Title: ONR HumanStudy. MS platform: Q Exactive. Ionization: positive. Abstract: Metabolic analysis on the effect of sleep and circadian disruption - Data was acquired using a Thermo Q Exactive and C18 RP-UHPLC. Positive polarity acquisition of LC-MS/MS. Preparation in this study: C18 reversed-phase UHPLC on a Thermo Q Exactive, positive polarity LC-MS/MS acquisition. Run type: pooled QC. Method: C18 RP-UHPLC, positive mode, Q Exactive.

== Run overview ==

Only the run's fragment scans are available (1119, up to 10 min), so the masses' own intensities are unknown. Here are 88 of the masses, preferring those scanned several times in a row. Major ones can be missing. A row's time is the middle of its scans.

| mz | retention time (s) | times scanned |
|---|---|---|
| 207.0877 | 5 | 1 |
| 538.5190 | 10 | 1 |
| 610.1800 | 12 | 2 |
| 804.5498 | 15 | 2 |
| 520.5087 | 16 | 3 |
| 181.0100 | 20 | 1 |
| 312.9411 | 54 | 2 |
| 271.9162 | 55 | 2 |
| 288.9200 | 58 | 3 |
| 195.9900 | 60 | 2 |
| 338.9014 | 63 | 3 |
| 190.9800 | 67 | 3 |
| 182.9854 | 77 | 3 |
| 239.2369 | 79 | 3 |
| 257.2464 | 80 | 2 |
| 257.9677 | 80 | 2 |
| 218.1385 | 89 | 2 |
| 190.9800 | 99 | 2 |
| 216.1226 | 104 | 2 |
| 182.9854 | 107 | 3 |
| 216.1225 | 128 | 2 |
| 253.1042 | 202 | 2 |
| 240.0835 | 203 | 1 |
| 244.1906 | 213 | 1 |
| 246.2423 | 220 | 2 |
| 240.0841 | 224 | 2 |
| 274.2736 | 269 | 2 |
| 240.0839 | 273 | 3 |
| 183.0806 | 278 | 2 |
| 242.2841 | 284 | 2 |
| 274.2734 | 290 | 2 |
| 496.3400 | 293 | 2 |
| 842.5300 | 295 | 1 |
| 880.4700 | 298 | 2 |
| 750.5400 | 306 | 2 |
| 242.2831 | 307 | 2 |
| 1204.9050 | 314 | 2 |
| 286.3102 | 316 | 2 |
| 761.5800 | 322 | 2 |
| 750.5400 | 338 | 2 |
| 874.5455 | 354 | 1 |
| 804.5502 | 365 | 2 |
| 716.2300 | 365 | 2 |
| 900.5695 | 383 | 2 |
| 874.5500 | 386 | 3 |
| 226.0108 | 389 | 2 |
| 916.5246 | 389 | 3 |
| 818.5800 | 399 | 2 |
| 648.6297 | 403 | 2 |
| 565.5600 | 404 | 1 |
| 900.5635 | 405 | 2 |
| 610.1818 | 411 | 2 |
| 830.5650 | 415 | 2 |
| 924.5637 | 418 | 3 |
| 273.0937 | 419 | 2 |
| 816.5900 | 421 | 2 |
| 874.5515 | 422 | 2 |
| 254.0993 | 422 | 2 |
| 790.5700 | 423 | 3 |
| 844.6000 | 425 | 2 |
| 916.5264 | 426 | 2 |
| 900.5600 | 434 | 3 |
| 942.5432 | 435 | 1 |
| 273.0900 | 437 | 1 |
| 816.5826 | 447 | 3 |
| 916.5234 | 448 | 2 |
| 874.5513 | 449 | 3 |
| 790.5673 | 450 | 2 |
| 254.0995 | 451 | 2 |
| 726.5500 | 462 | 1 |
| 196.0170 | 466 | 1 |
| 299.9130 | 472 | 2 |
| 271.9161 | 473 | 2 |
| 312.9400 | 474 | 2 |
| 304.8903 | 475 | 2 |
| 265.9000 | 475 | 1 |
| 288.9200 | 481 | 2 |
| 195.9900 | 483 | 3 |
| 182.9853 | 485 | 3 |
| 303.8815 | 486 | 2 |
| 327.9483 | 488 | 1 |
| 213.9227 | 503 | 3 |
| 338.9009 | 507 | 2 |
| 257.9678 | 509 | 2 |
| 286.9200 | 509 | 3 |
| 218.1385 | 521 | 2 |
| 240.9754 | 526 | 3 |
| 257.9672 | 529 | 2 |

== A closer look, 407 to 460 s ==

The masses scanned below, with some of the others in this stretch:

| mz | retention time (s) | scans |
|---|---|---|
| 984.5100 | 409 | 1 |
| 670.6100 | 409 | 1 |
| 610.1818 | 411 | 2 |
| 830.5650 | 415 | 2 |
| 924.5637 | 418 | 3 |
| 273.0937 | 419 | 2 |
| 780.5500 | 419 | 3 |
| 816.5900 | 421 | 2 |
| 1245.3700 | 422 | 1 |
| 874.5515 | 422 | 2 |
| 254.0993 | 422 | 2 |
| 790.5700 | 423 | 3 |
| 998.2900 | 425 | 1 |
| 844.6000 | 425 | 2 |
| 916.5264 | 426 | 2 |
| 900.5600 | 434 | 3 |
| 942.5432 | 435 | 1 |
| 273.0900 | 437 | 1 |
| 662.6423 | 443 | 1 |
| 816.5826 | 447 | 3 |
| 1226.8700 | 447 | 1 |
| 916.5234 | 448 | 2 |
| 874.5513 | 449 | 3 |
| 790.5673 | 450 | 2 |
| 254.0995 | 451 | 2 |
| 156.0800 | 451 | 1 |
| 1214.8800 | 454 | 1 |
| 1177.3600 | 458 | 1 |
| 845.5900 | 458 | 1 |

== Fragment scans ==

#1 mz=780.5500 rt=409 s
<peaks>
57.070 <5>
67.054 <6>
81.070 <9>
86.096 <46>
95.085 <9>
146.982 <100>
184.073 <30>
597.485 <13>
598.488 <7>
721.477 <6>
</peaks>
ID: Likely formula C42H80NO8P ([M+Na]+, ion C42H80NNaO8P+). Confidence 0.82. Likely class: Glycerophospholipids.
Peak formulas, by exact mass:
  721.477 = C39H71NaO8P+ loss of C3H9N
  146.982 = C2H5NaO4P+
  95.085 = C7H11+
  86.096 = C5H12N+
  81.070 = C6H9+
  67.054 = C5H7+
  57.070 = C4H9+

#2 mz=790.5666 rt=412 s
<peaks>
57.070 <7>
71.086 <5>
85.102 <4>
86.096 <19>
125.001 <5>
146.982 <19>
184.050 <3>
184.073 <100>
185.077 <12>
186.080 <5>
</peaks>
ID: Best ion formula, uncertain: C44H82NNaO7P+. Confidence 0.56. Likely class: Glycerophospholipids.
Peak formulas, by exact mass:
  146.982 = C2H5NaO4P+
  86.096 = C5H12N+
  71.086 = C5H11+
  57.070 = C4H9+

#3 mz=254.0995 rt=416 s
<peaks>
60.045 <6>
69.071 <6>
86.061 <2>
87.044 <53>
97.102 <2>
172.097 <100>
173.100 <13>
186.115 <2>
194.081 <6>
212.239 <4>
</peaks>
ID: Tentatively 2-[acetyl(2-acetyloxyethyl)amino]ethyl acetate, CC(=O)OCCN(CCOC(C)=O)C(C)=O (C10H17NO5, [M+Na]+). Confidence 0.64. Likely class: Carboxylic acids and derivatives.
Ranked candidates for C10H17NO5 [M+Na]+:
  2-[acetyl(2-acetyloxyethyl)amino]ethyl acetate, CC(=O)OCCN(CCOC(C)=O)C(C)=O: 64%
  not listed: 36%
Peak formulas, by exact mass:
  194.081 = C10H12NO3+
  172.097 = C8H14NO3+ loss of C2H3NaO2
  87.044 = C4H7O2+
  69.071 = C5H9+
  60.045 = C2H6NO+

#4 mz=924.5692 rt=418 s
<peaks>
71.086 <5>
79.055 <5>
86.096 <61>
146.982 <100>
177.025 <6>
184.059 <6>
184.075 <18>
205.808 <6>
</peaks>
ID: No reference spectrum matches. No formula scored well.

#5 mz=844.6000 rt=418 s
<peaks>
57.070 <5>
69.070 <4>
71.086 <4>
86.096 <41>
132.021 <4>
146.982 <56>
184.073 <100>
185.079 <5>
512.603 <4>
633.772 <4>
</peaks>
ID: Best ion formula, uncertain: C44H88NNaO10P+. Another ion of the same compound would help confirm this. Confidence 0.55.
Peak formulas, by exact mass:
  146.982 = C2H5NaO4P+
  86.096 = C5H12N+
  71.086 = C5H11+
  69.070 = C5H9+
  57.070 = C4H9+

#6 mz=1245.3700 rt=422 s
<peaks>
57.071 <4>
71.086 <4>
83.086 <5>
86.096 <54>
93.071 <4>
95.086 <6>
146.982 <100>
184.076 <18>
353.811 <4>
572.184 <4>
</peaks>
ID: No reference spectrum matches. No formula scored well.

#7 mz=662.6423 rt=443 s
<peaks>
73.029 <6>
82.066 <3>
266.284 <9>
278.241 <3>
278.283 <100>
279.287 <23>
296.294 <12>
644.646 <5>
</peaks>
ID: Tentatively the lipid Cer 43:2;O2 (C43H83NO3, [M+H]+). Confidence 0.59.
Peak formulas, by exact mass:
  296.294 = C19H38NO+
  278.283 = C19H36N+
  266.284 = C18H36N+
  73.029 = C3H5O2+

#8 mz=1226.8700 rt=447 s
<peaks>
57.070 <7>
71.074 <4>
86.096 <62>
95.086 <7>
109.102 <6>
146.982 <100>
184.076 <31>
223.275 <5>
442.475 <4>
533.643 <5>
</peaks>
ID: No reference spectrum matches. No formula scored well.

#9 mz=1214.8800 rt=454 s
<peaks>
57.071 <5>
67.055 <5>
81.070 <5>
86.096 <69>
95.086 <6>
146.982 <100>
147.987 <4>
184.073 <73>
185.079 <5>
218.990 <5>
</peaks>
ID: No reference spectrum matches. No formula scored well.

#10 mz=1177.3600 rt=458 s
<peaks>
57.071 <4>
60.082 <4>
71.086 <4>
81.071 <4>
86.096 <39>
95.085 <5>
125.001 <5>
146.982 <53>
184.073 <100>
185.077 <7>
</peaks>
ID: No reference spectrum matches. No formula scored well.

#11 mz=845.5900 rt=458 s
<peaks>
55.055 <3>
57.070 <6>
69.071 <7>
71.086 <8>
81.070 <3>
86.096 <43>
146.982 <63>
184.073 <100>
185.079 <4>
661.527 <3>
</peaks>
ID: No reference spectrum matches. No formula scored well.

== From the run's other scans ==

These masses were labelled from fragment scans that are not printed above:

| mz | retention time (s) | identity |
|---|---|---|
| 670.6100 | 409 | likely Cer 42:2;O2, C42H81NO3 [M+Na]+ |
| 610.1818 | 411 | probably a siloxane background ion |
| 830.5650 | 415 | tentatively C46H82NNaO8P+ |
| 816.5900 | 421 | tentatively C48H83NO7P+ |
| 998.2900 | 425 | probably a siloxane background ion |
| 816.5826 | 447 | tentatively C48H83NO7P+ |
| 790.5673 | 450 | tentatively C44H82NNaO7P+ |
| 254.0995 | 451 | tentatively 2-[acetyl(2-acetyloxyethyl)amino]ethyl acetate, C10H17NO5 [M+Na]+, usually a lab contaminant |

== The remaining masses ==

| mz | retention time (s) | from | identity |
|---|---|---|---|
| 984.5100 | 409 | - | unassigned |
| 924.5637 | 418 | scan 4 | unassigned |
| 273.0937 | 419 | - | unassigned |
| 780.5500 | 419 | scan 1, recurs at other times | probably C42H80NO8P [M+Na]+ (perhaps background, or a peak's tail) |
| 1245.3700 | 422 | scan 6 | unassigned |
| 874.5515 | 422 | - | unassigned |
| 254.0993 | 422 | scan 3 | tentatively 2-[acetyl(2-acetyloxyethyl)amino]ethyl acetate, C10H17NO5 [M+Na]+, usually a lab contaminant |
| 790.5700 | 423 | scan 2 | tentatively C44H82NNaO7P+ |
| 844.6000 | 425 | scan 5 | tentatively C44H88NNaO10P+ |
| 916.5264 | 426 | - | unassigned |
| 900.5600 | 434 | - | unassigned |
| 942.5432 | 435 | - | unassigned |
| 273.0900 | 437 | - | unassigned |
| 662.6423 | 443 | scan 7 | tentatively Cer 43:2;O2, C43H83NO3 [M+H]+ |
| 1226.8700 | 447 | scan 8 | unassigned |
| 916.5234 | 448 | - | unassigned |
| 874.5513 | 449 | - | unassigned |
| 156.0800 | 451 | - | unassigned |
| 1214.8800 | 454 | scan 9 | unassigned |
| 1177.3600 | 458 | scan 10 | unassigned |
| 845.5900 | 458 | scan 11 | unassigned |